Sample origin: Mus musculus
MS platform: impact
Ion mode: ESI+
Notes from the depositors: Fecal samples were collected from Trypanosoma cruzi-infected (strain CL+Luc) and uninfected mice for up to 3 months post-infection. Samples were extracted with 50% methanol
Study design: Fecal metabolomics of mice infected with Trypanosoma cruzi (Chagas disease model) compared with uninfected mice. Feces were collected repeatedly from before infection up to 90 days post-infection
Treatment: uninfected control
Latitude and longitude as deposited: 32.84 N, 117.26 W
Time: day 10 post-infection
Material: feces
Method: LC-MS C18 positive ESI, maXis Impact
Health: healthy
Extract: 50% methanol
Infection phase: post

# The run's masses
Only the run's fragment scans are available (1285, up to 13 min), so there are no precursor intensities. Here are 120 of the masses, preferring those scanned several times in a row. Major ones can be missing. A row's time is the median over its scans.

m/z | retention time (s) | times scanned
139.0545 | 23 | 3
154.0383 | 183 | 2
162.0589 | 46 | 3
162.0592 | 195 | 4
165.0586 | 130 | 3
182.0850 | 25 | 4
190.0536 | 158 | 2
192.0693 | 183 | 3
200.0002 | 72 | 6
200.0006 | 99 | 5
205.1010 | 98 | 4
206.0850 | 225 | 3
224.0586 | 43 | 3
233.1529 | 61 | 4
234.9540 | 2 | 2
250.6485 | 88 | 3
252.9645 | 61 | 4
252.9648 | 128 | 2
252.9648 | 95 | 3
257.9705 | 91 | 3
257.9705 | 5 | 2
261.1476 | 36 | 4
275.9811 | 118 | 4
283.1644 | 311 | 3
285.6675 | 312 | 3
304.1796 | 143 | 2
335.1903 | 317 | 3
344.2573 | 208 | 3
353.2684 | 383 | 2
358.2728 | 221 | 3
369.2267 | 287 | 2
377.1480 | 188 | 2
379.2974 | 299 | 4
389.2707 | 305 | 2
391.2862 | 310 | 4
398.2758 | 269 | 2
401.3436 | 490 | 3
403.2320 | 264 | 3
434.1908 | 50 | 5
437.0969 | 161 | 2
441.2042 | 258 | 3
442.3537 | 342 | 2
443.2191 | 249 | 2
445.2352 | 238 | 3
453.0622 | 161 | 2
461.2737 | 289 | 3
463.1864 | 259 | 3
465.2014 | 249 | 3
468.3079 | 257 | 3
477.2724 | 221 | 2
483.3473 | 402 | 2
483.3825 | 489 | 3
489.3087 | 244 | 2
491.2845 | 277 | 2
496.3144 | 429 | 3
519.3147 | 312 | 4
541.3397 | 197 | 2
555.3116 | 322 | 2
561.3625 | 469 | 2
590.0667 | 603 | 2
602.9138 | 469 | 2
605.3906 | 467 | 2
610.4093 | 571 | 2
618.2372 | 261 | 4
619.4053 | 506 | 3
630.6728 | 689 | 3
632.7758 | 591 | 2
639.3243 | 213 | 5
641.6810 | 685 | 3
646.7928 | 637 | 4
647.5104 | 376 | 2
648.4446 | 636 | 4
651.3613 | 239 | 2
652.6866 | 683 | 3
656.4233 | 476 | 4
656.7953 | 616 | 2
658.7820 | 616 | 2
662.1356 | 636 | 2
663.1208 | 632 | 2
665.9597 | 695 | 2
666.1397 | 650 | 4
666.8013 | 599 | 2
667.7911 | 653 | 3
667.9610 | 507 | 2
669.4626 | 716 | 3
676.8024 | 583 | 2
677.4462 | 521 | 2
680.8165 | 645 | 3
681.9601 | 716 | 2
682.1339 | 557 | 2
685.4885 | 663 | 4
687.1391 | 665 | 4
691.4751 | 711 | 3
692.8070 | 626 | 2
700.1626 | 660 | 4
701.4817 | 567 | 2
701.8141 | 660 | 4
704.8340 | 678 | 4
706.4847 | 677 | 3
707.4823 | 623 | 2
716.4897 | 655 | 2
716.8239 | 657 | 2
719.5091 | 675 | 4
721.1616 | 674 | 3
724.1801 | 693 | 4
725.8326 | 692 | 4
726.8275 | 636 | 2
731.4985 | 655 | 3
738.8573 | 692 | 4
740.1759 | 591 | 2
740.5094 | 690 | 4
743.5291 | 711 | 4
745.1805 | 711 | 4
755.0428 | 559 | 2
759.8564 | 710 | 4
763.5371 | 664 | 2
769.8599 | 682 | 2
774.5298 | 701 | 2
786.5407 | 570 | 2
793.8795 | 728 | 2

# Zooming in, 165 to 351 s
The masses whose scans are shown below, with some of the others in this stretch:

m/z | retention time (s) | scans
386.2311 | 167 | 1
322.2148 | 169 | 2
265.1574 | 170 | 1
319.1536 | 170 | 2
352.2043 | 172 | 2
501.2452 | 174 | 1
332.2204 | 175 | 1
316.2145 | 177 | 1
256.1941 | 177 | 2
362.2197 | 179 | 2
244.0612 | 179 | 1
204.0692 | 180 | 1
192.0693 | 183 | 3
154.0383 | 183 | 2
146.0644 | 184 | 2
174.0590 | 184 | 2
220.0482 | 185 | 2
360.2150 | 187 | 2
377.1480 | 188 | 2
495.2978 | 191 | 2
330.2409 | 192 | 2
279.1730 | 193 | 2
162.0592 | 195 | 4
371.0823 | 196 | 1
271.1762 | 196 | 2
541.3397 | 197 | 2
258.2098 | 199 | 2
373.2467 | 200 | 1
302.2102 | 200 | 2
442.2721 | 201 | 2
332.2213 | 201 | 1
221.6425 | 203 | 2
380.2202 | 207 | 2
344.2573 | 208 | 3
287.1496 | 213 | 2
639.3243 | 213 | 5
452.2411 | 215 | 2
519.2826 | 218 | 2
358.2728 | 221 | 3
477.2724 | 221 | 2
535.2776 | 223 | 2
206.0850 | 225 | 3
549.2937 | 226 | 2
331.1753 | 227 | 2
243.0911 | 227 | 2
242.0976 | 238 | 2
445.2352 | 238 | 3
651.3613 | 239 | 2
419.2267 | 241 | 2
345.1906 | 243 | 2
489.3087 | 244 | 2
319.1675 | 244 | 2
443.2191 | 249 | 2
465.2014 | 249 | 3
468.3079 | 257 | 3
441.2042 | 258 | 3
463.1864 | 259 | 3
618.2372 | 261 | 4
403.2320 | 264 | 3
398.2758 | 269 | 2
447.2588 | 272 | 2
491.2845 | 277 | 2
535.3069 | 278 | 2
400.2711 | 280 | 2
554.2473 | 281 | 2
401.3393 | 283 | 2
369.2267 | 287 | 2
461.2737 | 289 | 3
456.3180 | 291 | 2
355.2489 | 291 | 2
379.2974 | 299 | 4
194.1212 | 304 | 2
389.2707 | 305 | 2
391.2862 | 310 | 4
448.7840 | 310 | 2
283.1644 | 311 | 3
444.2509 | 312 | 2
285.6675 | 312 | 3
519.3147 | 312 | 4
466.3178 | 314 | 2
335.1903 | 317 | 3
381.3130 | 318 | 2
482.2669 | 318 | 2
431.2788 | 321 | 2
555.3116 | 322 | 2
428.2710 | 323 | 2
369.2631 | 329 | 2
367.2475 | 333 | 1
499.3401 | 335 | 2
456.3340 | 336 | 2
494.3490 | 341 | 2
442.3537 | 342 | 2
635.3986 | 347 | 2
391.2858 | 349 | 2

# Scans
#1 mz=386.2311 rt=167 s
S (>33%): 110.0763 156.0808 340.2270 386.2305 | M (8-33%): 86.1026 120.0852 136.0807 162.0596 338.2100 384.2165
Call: Tentative composition C18H32N3O6+. This scan alone may not settle the call.

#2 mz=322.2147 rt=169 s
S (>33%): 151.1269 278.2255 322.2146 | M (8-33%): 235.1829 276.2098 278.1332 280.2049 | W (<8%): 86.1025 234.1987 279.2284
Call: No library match. Candidate ion formulas, none certain: C15H33NO4P+, score 0.10. Mass differences fit C2H2O to 280.2049, CO2 to 278.2255, CH2O2 to 276.2098.

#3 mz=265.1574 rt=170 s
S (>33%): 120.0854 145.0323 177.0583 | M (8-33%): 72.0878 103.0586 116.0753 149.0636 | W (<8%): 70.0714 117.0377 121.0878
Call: Likely formula C14H20N2O3 ([M+H]+, ion C14H21N2O3+). Much of the strong signal is not assigned to this ion.

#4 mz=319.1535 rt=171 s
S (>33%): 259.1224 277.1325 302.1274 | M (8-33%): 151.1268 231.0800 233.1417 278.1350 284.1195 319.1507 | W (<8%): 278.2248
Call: Tentative composition C14H19N6O3+. This scan alone may not settle the call. Estimated probability 0.73.
Fragment ions:
  231.0800: C12H11N2O3+ (loss of C2H8N4)
  233.1417: C12H17N4O+ (loss of C2H2N2O2)
  259.1224: C13H15N4O2+ (loss of CH4N2O)
  277.1325: C13H17N4O3+ (loss of CH2N2)
  302.1274: C14H16N5O3+ (loss of NH3)
  319.1507: C14H19N6O3+ (precursor)

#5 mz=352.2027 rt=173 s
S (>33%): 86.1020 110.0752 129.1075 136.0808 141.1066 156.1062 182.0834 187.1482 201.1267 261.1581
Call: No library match. No confident formula.

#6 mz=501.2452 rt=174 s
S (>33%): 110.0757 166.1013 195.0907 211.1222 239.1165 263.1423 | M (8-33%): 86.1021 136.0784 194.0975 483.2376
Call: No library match. No confident formula. Mass differences fit H2O to 483.2376.

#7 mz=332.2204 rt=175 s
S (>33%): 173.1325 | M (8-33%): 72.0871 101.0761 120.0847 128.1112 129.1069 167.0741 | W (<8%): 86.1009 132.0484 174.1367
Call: Likely formula C15H29N3O5 ([M+H]+, ion C15H30N3O5+). This scan alone may not settle the call. Estimated probability 0.83.
Fragment ions:
  173.1325: C13H17+

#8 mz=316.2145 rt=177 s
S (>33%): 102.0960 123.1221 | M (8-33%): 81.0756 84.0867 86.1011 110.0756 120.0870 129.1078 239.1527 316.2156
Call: Composition C16H30NO5+; not identified further. This scan alone may not settle the call. Much of the strong signal is not assigned to this ion.

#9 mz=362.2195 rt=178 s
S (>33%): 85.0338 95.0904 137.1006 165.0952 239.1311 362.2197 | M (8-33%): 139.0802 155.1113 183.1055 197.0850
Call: Tentative composition C17H32NO7+. Much of the strong signal is not assigned to this ion.

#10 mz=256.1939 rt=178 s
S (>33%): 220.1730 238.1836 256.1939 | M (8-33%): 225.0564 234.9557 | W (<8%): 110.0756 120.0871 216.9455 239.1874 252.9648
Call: Likely formula C14H25NO3 ([M+H]+, ion C14H26NO3+). This scan alone may not settle the call. Estimated probability 0.83.
Fragment ions:
  220.1730: C14H22NO+ (loss of 2 H2O)
  238.1836: C14H24NO2+ (loss of H2O)
  256.1939: C14H26NO3+ (precursor)

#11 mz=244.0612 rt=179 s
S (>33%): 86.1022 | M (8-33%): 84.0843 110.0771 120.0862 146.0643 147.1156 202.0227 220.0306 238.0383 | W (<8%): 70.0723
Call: Tentative composition C11H11NNaO4+. This ion alone may not settle the call. Much of the strong signal is not assigned to this ion.

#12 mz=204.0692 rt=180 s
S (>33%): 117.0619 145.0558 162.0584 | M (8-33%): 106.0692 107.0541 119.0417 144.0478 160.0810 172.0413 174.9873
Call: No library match. Candidate ion formulas, none certain: C8H14NO3S+, score 0.82. Assuming C8H14NO3S+: assigned ions: 162.0584 C6H12NO2S+, 160.0810 C7H14NOS+, 144.0478 C6H10NOS+, 107.0541 C4H11OS+, 106.0692 C4H12NS+. Mass differences fit C2H2O to 162.0584, C2H4O2 to 144.0478.

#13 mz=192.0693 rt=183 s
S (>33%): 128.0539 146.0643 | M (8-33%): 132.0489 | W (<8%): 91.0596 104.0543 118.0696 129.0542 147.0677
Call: [M+H]+ of C7H13NO3S; best candidate, uncertain: N-acetyl-dl-methionine, CSCCC(NC(C)=O)C(=O)O. Estimated probability 0.52. Likely class: Carboxylic acids and derivatives.
Fragment ions:
  118.0696: C5H12NS+ (loss of C2H2O3)
  128.0539: C6H10NS+ (loss of CH2O2 + H2O)
  129.0542: C6H9O3+ (loss of CH5NS)
  132.0489: C5H10NOS+ (loss of C2H4O2)
  146.0643: C6H12NOS+ (loss of CH2O2)
Structure candidates for C7H13NO3S [M+H]+, most likely first:
  N-acetyl-dl-methionine, CSCCC(NC(C)=O)C(=O)O (0.52)
  CC(=O)CNC(CCS)C(=O)O (0.05)
  not listed (0.43)

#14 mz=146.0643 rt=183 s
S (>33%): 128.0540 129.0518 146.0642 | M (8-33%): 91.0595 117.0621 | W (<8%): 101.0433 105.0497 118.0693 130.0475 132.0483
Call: Likely formula C6H11NOS ([M+H]+, ion C6H12NOS+). This scan alone may not settle the call. Estimated probability 0.77.
Fragment ions:
  91.0595: C4H11S+ (loss of C2HNO)
  101.0433: C5H9S+ (loss of CH3NO)
  118.0693: C5H12NS+ (loss of CO)
  128.0540: C6H10NS+ (loss of H2O)
  132.0483: C5H10NOS+ (loss of CH2)
  146.0642: C6H12NOS+ (precursor)

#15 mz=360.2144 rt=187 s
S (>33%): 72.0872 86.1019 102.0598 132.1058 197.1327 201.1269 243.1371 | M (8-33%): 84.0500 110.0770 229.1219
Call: Likely formula C16H29N3O6 ([M+H]+, ion C16H30N3O6+). Much of the strong signal is not assigned to this ion.

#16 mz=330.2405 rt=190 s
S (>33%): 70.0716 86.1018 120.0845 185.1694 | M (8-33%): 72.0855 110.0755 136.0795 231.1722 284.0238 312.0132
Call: Tentative composition C16H32N3O4+. This scan alone may not settle the call. Much of the strong signal is not assigned to this ion.

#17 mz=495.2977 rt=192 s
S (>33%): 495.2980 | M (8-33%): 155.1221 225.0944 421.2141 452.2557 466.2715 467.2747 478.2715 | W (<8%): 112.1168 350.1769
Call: Likely formula C28H38N4O4 ([M+H]+, ion C28H39N4O4+). Estimated probability 0.77. Likely class: Macrolactams.
Fragment ions:
  225.0944: C15H13O2+
  350.1769: C22H24NO3+
  421.2141: C25H29N2O4+ (loss of C3H10N2)
  452.2557: C26H34N3O4+ (loss of C2H5N)
  466.2715: C27H36N3O4+ (loss of CH3N)
  478.2715: C28H36N3O4+ (loss of NH3)
  495.2980: C28H39N4O4+ (precursor)
Structure candidates for C28H38N4O4 [M+H]+, most likely first:
  O=C1CC2NCCCNCCCCN(CCCN1)C(=O)CCc1ccc(O)c(c1)Oc1ccc2cc1 (in silico) (0.17)
  not listed (0.83)

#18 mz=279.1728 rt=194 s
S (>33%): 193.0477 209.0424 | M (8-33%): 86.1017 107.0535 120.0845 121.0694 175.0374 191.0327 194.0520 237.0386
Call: Tentative composition C15H23N2O3+. This scan alone may not settle the call. Much of the strong signal is not assigned to this ion.

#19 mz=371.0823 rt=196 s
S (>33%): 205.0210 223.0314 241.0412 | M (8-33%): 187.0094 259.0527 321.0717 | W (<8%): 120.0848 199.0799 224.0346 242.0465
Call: Likely metal adduct ion. This scan alone may not settle the call. Estimated probability 0.70.

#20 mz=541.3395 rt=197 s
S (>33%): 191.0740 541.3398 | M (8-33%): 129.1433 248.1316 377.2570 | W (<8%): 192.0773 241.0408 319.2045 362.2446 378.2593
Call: Likely formula C30H44N4O5 ([M+H]+, ion C30H45N4O5+). Estimated probability 0.73.
Fragment ions:
  319.2045: C18H27N2O3+
  362.2446: C20H32N3O3+
  377.2570: C20H33N4O3+
  541.3398: C30H45N4O5+ (precursor)

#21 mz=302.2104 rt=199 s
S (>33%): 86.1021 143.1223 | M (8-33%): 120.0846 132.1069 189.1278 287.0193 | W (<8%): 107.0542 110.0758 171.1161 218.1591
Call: Tentative composition C14H28N3O4+. Much of the strong signal is not assigned to this ion.

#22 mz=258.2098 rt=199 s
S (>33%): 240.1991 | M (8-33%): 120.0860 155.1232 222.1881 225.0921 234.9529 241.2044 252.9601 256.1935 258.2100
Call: Likely formula C14H27NO3 ([M+H]+, ion C14H28NO3+). Estimated probability 0.87.
Fragment ions:
  222.1881: C14H24NO+ (loss of 2 H2O)
  240.1991: C14H26NO2+ (loss of H2O)
  258.2100: C14H28NO3+ (precursor)
Structure candidates for C14H27NO3 [M+H]+, most likely first:
  CC1NC(CCCCCCCC(=O)O)CCC1O (0.12)
  not listed (0.88)

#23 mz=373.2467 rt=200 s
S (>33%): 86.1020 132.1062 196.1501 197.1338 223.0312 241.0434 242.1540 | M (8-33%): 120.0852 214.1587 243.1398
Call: Likely formula C17H32N4O5 ([M+H]+, ion C17H33N4O5+). Much of the strong signal is not assigned to this ion.

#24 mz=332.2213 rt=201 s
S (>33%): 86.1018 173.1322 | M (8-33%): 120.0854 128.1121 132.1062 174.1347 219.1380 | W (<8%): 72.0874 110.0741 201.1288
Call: Tentative composition C15H30N3O5+. Estimated probability 0.68.
Fragment ions:
  173.1322: C13H17+
  201.1288: C14H17O+
Structure candidates for C15H29N3O5 [M+H]+, most likely first:
  Ser-Leu-Leu, CC(C)CC(NC(=O)C(CC(C)C)NC(=O)C(N)CO)C(=O)O (0.15)
  Ser-Ile-Ile, CCC(C)C(NC(=O)C(NC(=O)C(N)CO)C(C)CC)C(=O)O (0.04)
  Thr-Val-Leu, CC(C)CC(NC(=O)C(NC(=O)C(N)C(C)O)C(C)C)C(=O)O (0.04)
  Ser-Ile-Leu, CCC(C)C(NC(=O)C(N)CO)C(=O)NC(CC(C)C)C(=O)O (0.04)
  Ser-Leu-Ile, CCC(C)C(NC(=O)C(CC(C)C)NC(=O)C(N)CO)C(=O)O (0.03)
  not listed (0.70)

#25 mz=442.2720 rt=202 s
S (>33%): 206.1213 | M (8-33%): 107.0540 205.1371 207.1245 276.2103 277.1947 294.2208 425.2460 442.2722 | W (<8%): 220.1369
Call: Tentative composition C25H36N3O4+. This scan alone may not settle the call. Much of the strong signal is not assigned to this ion.

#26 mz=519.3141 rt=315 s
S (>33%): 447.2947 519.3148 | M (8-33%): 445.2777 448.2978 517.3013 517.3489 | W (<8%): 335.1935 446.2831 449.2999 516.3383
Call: Likely formula C24H48O10 ([M+Na]+, ion C24H48NaO10+). This scan alone may not settle the call. Estimated probability 0.75.
Fragment ions:
  445.2777: C21H42NaO8+ (loss of C3H6O2)
  519.3148: C24H48NaO10+ (precursor)
Structure candidates for C24H48O10 [M+Na]+, most likely first:
  CC(O)COC(C)COC(C)COC(C)COC(C)COC(C)COC(C)COCCC(=O)O (0.16)
  CC(O)COC(C)COC(C)COC(C)COC(C)COC(C)COC(C)COC(C)C(=O)O (in silico) (0.03)
  not listed (0.81)

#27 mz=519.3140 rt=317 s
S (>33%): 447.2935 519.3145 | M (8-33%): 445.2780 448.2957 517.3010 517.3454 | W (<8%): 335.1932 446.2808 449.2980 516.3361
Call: Tentative composition C24H48NaO10+. This scan alone may not settle the call. Estimated probability 0.73.
Fragment ions:
  445.2780: C21H42NaO8+ (loss of C3H6O2)
  447.2935: C21H44NaO8+ (loss of C3H4O2)
  519.3145: C24H48NaO10+ (precursor)
Structure candidates for C24H48O10 [M+Na]+, most likely first:
  CC(O)COC(C)COC(C)COC(C)COC(C)COC(C)COC(C)COCCC(=O)O (0.14)
  not listed (0.86)

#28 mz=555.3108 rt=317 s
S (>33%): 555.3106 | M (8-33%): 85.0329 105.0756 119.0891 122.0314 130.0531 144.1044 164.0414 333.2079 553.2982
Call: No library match. No confident formula.

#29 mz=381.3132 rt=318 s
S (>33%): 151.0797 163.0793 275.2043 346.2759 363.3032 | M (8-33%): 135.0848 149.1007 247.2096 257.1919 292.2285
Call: Tentative composition C22H41N2O3+. This scan alone may not settle the call. Much of the strong signal is not assigned to this ion.

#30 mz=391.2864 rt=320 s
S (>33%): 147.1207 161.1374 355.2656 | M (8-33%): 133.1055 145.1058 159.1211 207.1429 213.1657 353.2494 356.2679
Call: Composition C24H39O4+; not identified further. This scan alone may not settle the call. Much of the strong signal is not assigned to this ion.

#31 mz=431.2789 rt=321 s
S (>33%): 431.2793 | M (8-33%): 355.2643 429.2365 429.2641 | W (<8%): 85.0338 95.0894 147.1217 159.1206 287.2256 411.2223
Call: Composition C24H40NaO5+; not identified further.

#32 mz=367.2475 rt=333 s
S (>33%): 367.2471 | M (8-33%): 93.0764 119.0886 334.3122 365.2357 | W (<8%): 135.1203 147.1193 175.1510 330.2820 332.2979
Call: Tentative composition C19H36NaO5+. This ion alone may not settle the call.

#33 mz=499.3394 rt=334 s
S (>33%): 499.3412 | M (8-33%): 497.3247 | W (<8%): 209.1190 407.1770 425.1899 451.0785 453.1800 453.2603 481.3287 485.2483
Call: Tentative composition C29H48NaO5+. This scan alone may not settle the call.

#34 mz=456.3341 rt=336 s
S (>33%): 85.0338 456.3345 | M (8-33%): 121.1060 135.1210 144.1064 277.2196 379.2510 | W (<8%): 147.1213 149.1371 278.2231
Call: Tentative composition C25H46NO6+.

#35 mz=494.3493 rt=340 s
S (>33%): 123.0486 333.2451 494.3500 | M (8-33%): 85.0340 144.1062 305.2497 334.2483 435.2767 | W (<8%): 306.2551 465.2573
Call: Tentative composition C28H48NO6+. This scan alone may not settle the call.

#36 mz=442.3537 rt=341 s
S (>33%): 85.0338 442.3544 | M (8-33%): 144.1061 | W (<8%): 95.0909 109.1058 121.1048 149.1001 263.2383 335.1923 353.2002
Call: Tentative composition C25H48NO5+.

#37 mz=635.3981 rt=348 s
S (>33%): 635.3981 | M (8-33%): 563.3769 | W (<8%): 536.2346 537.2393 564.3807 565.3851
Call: Likely formula C30H60O12 ([M+Na]+, ion C30H60NaO12+). This ion alone may not settle the call. Estimated probability 0.76.
Fragment ions:
  563.3769: C27H56NaO10+ (loss of C3H4O2)
  635.3981: C30H60NaO12+ (precursor)

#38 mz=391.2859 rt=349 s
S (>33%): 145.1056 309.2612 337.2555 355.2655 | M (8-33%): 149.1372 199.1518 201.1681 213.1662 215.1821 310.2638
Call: Composition C24H39O4+; not identified further. This scan alone may not settle the call.

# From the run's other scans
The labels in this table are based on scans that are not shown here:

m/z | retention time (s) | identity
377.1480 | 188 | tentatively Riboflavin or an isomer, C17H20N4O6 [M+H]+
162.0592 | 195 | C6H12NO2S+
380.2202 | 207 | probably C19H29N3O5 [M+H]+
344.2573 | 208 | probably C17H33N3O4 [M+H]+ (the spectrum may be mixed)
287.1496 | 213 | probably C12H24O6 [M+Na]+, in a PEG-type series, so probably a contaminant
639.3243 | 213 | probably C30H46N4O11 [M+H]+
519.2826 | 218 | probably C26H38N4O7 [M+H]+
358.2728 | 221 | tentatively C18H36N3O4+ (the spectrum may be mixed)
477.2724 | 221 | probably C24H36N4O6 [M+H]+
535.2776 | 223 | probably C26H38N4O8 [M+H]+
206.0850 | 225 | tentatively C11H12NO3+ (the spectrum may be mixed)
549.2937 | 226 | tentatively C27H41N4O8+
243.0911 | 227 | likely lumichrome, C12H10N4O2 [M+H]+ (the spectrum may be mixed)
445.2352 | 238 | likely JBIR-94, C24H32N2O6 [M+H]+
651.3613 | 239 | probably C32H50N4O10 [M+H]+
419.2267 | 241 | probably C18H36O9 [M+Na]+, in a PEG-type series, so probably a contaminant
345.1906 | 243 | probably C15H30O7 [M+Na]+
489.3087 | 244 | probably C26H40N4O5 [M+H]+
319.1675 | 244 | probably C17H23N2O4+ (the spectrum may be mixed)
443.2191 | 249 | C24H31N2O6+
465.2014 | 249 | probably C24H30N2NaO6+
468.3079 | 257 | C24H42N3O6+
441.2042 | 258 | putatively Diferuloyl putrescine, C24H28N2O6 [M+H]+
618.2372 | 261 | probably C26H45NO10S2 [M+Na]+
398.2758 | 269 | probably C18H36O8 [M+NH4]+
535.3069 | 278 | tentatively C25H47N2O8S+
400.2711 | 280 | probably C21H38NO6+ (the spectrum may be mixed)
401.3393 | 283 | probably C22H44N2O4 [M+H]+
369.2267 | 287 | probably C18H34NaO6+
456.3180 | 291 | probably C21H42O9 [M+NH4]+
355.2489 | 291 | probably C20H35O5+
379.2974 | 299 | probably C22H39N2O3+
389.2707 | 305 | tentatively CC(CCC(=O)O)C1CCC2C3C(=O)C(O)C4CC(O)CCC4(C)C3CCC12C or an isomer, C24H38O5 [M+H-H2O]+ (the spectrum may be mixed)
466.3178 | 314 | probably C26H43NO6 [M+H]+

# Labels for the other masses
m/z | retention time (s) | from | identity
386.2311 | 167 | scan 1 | tentatively C18H32N3O6+
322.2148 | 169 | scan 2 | unknown
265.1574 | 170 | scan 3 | probably C14H20N2O3 [M+H]+ (the spectrum may be mixed)
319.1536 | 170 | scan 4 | tentatively C14H19N6O3+
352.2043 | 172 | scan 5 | unknown
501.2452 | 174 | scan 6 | unknown
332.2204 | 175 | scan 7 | probably C15H29N3O5 [M+H]+
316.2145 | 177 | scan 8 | probably C16H30NO5+ (the spectrum may be mixed)
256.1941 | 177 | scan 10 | probably C14H25NO3 [M+H]+
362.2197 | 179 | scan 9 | tentatively C17H32NO7+ (the spectrum may be mixed)
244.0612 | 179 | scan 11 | tentatively C11H11NNaO4+ (the spectrum may be mixed)
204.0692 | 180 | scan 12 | unknown
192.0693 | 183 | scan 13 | tentatively N-acetyl-dl-methionine, C7H13NO3S [M+H]+
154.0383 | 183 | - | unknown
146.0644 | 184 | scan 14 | probably C6H11NOS [M+H]+
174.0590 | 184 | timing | probably [M+H-H2O]+ of the molecule that gives 192.0693 (tentatively N-acetyl-dl-methionine)
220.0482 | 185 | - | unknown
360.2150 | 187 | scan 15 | probably C16H29N3O6 [M+H]+ (the spectrum may be mixed)
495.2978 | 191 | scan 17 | probably C28H38N4O4 [M+H]+
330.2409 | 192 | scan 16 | tentatively C16H32N3O4+ (the spectrum may be mixed)
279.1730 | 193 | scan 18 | tentatively C15H23N2O3+ (the spectrum may be mixed)
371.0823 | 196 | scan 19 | probably a metal adduct ion
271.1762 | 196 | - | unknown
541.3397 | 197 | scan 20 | probably C30H44N4O5 [M+H]+
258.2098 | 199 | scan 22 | probably C14H27NO3 [M+H]+
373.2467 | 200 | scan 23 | probably C17H32N4O5 [M+H]+ (the spectrum may be mixed)
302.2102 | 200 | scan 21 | tentatively C14H28N3O4+ (the spectrum may be mixed)
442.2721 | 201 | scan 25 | tentatively C25H36N3O4+ (the spectrum may be mixed)
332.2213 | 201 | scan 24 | tentatively C15H30N3O5+
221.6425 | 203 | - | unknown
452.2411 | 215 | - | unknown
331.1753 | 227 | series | probably a PEG-type polymer or detergent, in a series 44.026 Da apart in neutral mass
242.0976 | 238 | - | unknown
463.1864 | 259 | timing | probably [M+Na]+ of the molecule that gives 441.2042 (putatively Diferuloyl putrescine)
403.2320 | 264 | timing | probably [M+Na]+ of the molecule that gives 398.2758 (C18H36O8)
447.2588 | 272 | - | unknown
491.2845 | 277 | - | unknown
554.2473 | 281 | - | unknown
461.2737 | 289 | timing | probably [M+Na]+ of the molecule that gives 456.3180 (C21H42O9)
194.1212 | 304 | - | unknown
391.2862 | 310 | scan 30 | probably C24H39O4+ (the spectrum may be mixed)
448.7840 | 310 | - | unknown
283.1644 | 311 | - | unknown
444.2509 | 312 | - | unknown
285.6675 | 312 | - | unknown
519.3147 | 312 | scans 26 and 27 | probably C24H48O10 [M+Na]+
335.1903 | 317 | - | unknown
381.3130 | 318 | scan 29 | tentatively C22H41N2O3+ (the spectrum may be mixed)
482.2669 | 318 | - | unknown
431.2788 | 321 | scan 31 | probably C24H40NaO5+
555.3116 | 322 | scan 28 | unknown
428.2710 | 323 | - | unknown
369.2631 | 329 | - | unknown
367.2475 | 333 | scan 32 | tentatively C19H36NaO5+
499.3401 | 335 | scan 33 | tentatively C29H48NaO5+
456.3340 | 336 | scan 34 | tentatively C25H46NO6+
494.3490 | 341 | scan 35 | tentatively C28H48NO6+
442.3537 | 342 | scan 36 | tentatively C25H48NO5+
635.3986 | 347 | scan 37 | probably C30H60O12 [M+Na]+
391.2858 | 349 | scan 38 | probably C24H39O4+

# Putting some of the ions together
- At 183 s, 2 masses probably come from one molecule, tentatively N-acetyl-dl-methionine (C7H13NO3S): 192.0693 [M+H]+ and 174.0590 [M+H-H2O]+.
- At 258 s, 2 masses probably come from one molecule, putatively Diferuloyl putrescine (C24H28N2O6): 441.2042 [M+H]+ and 463.1864 [M+Na]+.
- At 269 s, 2 masses probably come from one molecule, C18H36O8: 398.2758 [M+NH4]+ and 403.2320 [M+Na]+.
- At 291 s, 2 masses probably come from one molecule, C21H42O9: 456.3180 [M+NH4]+ and 461.2737 [M+Na]+.